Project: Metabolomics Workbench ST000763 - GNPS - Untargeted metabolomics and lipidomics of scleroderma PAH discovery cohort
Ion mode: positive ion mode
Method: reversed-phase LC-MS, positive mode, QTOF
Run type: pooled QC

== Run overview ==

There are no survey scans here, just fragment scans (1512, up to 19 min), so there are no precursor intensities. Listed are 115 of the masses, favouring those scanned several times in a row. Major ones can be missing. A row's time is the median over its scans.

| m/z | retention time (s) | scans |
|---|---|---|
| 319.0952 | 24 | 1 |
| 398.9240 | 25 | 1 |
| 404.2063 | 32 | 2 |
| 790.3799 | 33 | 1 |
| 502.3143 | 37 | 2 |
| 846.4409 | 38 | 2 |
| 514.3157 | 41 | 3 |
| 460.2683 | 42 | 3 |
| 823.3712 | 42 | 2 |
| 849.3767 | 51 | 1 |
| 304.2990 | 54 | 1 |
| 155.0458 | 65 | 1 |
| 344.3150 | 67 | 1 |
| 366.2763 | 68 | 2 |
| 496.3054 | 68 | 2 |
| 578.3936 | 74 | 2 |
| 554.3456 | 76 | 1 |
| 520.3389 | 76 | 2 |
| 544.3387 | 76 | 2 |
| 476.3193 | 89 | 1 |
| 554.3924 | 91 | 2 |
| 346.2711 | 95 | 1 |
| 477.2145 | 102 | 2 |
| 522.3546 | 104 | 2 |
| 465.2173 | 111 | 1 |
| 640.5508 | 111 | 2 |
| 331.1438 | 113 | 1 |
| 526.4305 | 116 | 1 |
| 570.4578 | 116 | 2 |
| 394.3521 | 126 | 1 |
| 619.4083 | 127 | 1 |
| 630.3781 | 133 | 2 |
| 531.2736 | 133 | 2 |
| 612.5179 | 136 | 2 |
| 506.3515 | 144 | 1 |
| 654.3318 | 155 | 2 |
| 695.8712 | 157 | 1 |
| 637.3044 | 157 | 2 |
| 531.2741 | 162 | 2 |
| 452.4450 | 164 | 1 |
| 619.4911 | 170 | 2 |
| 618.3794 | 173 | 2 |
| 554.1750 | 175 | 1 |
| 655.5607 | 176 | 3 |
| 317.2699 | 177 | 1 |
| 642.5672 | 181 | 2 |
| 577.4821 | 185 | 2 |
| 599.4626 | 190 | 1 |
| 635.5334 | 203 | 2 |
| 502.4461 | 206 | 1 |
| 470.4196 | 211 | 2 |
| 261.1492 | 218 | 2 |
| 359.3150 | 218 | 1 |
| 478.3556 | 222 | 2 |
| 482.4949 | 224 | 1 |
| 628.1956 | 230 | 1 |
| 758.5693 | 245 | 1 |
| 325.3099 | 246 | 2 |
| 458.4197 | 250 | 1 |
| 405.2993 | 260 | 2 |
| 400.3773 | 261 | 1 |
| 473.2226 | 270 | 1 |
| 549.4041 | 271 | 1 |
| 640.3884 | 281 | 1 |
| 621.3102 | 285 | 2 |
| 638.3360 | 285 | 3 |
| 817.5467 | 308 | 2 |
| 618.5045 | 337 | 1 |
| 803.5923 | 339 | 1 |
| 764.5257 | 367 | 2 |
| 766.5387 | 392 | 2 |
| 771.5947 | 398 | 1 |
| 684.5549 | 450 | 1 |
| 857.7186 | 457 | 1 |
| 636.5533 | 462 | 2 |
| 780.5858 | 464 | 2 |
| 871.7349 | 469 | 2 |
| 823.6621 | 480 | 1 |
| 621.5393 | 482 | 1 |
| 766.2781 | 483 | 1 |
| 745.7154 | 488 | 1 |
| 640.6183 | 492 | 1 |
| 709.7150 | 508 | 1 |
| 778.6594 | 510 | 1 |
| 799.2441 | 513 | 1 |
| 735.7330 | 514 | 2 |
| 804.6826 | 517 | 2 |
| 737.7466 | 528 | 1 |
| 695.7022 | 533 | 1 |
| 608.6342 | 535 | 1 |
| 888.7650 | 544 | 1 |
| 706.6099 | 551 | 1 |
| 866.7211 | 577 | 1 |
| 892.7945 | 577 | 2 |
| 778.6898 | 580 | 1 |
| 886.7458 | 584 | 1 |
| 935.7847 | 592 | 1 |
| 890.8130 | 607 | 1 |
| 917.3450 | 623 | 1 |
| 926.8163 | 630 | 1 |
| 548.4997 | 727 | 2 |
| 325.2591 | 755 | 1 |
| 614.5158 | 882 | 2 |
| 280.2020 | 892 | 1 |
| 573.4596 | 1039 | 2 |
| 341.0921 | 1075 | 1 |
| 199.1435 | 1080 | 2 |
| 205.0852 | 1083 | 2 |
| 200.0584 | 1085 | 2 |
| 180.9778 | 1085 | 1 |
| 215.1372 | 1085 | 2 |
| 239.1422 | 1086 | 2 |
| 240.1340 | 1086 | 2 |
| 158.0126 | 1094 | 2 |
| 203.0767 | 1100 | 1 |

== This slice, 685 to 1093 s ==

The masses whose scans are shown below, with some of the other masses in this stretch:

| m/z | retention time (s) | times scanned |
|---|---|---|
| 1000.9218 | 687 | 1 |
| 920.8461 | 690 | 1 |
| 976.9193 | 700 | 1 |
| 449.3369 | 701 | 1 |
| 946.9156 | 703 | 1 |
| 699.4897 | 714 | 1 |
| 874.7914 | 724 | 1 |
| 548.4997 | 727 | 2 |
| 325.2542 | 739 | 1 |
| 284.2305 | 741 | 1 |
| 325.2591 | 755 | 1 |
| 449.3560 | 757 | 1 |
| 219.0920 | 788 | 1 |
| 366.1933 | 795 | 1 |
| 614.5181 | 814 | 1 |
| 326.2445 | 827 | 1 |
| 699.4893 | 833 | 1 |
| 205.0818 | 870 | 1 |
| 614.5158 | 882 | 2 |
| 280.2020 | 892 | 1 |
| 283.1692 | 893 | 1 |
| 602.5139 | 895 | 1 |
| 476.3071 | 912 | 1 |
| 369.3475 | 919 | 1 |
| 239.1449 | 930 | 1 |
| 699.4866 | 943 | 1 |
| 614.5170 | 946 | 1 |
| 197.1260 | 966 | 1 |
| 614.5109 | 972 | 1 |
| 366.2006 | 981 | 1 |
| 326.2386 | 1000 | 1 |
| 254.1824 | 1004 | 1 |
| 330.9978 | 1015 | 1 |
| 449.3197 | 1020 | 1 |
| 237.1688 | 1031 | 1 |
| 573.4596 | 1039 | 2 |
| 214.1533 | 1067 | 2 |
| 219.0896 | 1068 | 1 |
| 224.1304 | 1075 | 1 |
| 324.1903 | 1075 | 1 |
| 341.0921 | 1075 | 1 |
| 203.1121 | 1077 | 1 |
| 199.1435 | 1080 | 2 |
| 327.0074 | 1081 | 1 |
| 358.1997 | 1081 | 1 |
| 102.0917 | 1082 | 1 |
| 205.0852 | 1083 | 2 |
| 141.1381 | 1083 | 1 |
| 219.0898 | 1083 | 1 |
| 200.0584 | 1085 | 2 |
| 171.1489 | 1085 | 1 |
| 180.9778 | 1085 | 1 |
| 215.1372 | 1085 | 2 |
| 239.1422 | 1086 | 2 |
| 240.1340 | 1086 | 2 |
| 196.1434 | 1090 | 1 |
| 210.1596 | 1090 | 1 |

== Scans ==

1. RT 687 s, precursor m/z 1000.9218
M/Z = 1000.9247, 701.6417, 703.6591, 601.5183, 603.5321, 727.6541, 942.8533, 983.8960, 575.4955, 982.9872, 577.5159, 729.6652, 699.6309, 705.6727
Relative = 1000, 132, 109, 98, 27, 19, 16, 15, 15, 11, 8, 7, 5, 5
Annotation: triacylglycerol; TG 61:3; C64H118O6; [M+NH4]+. Only the total of carbons and double bonds is known.
Peak assignments: 577.5159 = C37H69O4+; 601.5183 = C39H69O4+; 603.5321 = C39H71O4+; 699.6309 = C46H83O4+; 701.6417 = C46H85O4+; 703.6591 = C46H87O4+; 727.6541 = C48H87O4+; 942.8533 = C61H114O6+•; 983.8960 = C64H119O6+ loss of NH3; 1000.9247 = C64H122NO6+ precursor

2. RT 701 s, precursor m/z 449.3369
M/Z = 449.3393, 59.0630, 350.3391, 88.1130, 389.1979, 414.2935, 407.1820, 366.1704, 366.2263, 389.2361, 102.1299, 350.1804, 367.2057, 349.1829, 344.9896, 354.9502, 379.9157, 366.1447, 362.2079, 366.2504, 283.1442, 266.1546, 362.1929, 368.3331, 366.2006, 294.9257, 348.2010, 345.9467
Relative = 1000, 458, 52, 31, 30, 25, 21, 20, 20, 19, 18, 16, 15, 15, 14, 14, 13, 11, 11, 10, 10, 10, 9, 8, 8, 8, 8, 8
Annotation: Ion formula probably C29H46NaO2+. This ion alone may not settle the call.

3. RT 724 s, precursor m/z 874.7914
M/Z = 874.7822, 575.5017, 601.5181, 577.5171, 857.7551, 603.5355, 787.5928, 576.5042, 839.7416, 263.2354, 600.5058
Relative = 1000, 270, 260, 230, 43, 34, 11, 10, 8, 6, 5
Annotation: C55H104NO6+; most likely C55H100O6 as [M+NH4]+. No structure assigned. Estimated probability 1.00. Likely class: Glycerolipids.
Peak assignments: 575.5017 = C37H67O4+; 577.5171 = C37H69O4+; 601.5181 = C39H69O4+; 603.5355 = C39H71O4+; 857.7551 = C55H101O6+ loss of NH3; 874.7822 = C55H104NO6+ precursor

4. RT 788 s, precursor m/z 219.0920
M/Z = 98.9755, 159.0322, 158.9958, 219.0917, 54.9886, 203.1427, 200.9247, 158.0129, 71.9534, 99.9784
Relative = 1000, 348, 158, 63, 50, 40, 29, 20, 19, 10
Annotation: Reads as metal adduct ion. Estimated probability 0.71.

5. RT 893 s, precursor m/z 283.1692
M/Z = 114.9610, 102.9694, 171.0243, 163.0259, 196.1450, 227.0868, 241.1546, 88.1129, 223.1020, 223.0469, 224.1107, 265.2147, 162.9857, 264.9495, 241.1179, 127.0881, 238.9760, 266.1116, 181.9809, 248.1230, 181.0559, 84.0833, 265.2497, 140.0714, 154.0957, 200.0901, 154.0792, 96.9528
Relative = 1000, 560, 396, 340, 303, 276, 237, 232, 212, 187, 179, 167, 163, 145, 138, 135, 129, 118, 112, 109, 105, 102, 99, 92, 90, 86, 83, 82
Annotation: Fragments with one fitting formula: 88.1129 C5H14N+.

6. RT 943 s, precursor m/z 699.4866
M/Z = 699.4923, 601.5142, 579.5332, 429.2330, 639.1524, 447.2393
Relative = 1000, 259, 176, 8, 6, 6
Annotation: Ranked ion formulas (unconfirmed): C39H73O6P2+, score 0.16.

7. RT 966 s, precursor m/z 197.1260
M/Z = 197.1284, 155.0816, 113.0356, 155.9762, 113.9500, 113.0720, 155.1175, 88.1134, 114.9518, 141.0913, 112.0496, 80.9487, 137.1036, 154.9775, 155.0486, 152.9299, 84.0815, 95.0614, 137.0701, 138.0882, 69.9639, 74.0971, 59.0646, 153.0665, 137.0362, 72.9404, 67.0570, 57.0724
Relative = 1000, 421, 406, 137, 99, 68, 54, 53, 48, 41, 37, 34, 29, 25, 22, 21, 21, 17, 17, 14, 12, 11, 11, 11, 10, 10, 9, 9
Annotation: Fragments with one fitting formula: 84.0815 C5H10N+.

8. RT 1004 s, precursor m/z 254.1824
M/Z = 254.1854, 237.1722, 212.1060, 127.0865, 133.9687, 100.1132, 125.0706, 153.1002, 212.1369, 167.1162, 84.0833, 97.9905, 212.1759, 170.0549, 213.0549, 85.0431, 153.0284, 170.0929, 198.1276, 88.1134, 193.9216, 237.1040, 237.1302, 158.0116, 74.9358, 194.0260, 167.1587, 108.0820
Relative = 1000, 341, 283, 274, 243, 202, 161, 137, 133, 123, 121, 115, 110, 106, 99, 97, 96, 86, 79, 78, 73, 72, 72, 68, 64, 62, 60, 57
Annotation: Not annotated.

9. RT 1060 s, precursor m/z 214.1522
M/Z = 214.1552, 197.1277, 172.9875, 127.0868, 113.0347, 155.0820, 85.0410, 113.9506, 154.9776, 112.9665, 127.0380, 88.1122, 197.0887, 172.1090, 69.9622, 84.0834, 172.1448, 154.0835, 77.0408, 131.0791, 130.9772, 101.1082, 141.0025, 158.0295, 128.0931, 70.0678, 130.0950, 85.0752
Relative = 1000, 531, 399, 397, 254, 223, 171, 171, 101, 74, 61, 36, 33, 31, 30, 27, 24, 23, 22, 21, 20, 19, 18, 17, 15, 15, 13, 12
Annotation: C10H20N3O2+; most likely C10H19N3O2 as [M+H]+. No structure assigned. Estimated probability 0.78.
Peak assignments: 88.1122 = C5H14N+; 113.0347 = C4H5N2O2+; 127.0868 = C6H11N2O+ loss of C4H9NO; 155.0820 = C7H11N2O2+ loss of C3H9N; 172.1448 = C8H18N3O+ loss of C2H2O; 197.1277 = C10H17N2O2+ loss of NH3; 214.1552 = C10H20N3O2+ precursor

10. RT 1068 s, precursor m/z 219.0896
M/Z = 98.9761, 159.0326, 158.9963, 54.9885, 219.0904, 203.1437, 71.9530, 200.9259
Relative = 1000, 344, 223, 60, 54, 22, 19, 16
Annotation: Reads as metal adduct ion. Estimated probability 0.71.

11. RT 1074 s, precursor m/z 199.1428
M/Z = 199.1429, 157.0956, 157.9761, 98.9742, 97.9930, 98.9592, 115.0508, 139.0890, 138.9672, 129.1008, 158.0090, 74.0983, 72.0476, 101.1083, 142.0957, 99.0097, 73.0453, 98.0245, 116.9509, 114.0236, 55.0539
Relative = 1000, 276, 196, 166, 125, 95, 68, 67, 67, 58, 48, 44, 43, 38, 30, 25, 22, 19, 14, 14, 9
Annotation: Losses from the precursor: C3H6 to 157.0956.

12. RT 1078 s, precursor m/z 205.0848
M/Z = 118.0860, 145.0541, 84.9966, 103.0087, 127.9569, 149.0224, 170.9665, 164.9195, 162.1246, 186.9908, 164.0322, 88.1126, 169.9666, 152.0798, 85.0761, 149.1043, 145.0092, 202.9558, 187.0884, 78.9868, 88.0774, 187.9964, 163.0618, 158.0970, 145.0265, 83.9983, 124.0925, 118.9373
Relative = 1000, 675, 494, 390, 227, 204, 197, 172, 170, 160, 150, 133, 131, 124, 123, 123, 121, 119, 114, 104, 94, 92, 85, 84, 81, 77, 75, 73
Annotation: Reads as calcium adduct ion (CaC6H17N2O3+). A better scan would help confirm this. Estimated probability 0.68.

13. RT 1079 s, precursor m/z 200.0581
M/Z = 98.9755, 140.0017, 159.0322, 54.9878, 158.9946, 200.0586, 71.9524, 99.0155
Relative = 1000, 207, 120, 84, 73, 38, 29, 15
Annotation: Reads as calcium adduct ion (CaC7H14NO3+). Estimated probability 0.58.

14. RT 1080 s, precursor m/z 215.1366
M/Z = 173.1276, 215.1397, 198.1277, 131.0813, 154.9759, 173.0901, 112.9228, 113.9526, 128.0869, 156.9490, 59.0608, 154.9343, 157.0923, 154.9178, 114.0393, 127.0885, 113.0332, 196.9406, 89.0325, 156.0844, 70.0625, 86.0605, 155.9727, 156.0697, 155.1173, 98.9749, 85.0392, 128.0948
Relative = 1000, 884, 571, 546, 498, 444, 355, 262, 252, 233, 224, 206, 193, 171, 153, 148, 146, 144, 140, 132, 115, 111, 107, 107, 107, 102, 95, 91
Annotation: Losses from the precursor: C3H6 to 173.0901. Fragments with one fitting formula: 85.0392 C3H5N2O+, 59.0608 C2H7N2+.

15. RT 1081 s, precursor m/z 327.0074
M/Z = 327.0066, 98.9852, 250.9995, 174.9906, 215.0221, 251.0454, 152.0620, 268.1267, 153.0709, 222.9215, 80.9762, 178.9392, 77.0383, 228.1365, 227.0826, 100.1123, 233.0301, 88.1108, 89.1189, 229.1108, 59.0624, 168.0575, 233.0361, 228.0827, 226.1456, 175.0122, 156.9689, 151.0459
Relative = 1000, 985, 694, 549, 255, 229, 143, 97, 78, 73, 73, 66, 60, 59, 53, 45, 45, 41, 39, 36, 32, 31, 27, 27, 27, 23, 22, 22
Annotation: Ion formula probably C9H19Cl3O4P+. A better scan would help confirm this.

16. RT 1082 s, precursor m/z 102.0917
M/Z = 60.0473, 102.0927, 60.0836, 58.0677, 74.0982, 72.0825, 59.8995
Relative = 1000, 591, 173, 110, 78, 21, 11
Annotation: Ion formula probably C5H12NO+.

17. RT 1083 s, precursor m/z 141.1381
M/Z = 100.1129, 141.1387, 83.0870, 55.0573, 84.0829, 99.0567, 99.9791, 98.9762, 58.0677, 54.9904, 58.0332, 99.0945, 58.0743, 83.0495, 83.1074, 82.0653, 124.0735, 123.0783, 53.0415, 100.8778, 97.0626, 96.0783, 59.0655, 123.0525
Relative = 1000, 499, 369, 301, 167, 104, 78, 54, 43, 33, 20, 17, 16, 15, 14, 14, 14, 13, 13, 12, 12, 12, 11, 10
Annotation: Ion formula probably C8H17N2+. Estimated probability 0.79.
Peak assignments: 100.1129 = C6H14N+ loss of C2H3N; 141.1387 = C8H17N2+ precursor

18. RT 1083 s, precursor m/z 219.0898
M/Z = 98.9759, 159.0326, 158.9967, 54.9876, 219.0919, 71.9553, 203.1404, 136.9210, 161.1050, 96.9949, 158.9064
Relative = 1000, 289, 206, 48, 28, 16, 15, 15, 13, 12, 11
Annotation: Reads as metal adduct ion. Estimated probability 0.71.

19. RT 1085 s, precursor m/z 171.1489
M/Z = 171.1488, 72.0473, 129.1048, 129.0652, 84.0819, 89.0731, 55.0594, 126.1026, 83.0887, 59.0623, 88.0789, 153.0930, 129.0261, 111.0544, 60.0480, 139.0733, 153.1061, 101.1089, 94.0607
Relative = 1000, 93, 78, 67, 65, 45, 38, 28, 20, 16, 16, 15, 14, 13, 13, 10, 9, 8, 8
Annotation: Composition C9H19N2O+; not identified further. A better scan would help confirm this.

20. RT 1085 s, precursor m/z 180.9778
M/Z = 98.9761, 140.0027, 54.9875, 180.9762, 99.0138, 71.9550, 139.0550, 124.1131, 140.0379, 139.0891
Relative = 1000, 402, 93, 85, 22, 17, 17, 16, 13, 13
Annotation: Reads as inorganic or metal-containing ion. Estimated probability 0.80.

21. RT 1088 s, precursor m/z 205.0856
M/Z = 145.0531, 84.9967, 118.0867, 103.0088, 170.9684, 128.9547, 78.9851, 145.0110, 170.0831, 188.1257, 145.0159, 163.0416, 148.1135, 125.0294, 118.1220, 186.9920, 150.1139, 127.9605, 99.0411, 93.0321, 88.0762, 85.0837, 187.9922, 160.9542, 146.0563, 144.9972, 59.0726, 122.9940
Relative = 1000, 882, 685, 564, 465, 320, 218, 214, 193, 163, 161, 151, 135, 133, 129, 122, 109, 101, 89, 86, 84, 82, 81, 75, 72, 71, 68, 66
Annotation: Reads as calcium adduct ion (CaC6H17N2O3+). A better scan would help confirm this. Estimated probability 0.72.

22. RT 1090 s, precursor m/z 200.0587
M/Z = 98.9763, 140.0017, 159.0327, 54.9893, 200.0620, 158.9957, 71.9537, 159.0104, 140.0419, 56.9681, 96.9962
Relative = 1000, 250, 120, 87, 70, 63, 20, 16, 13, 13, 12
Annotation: Reads as calcium adduct ion (CaC7H14NO3+). Estimated probability 0.58.

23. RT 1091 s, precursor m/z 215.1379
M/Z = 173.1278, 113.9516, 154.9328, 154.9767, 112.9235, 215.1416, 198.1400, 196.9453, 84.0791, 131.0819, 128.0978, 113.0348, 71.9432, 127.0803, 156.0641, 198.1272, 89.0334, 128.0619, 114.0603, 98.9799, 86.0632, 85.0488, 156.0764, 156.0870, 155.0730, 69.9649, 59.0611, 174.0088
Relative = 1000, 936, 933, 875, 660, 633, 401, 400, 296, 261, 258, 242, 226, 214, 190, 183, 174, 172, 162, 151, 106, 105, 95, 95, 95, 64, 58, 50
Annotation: Losses from the precursor: C2H2O to 173.1278, C3H9N to 156.0641. Fragments with one fitting formula: 59.0611 C2H7N2+.

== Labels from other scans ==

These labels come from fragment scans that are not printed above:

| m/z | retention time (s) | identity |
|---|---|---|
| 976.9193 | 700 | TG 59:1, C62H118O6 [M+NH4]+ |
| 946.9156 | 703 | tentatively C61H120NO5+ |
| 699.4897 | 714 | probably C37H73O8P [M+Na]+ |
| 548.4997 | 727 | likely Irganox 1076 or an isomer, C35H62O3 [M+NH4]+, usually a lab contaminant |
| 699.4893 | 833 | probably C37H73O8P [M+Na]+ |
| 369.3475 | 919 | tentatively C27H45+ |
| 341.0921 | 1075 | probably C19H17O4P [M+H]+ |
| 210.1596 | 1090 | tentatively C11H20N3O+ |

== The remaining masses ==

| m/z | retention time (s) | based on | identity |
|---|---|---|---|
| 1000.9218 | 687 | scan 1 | TG 61:3, C64H118O6 [M+NH4]+ |
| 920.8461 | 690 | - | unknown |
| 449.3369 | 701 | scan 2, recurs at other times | tentatively C29H46NaO2+ (perhaps background, or a peak's tail) |
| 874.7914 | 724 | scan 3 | probably C55H100O6 [M+NH4]+ |
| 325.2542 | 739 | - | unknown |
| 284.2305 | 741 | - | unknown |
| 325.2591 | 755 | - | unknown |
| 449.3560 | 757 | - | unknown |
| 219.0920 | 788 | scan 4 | probably a metal adduct ion |
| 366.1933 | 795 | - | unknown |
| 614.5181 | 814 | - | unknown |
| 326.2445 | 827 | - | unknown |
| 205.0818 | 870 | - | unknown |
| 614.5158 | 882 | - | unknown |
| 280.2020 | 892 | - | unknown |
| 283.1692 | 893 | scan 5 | unknown |
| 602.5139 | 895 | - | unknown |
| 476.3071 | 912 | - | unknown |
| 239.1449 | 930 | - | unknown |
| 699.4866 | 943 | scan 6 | unknown |
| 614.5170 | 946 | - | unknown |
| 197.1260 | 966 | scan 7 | unknown |
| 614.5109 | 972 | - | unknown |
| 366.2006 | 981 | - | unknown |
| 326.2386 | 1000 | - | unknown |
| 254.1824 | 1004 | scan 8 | unknown |
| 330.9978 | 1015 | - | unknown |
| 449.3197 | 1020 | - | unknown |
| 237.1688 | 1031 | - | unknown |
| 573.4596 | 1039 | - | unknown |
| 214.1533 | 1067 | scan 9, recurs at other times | probably C10H19N3O2 [M+H]+ (perhaps background, or a peak's tail) |
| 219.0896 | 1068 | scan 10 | probably a metal adduct ion |
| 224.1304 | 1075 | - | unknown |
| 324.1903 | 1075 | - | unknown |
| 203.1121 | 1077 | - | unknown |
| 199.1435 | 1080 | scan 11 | unknown |
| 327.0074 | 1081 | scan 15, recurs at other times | tentatively C9H19Cl3O4P+ (perhaps background, or a peak's tail) |
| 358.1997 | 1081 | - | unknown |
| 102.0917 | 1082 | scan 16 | tentatively C5H12NO+ |
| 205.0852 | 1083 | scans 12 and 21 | probably a calcium adduct ion |
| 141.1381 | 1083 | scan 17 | tentatively C8H17N2+ |
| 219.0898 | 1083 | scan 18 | probably a metal adduct ion |
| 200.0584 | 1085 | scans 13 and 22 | probably a calcium adduct ion |
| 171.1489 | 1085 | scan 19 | probably C9H19N2O+ |
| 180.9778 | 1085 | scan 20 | probably an inorganic or metal-containing ion |
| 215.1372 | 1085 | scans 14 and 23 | unknown |
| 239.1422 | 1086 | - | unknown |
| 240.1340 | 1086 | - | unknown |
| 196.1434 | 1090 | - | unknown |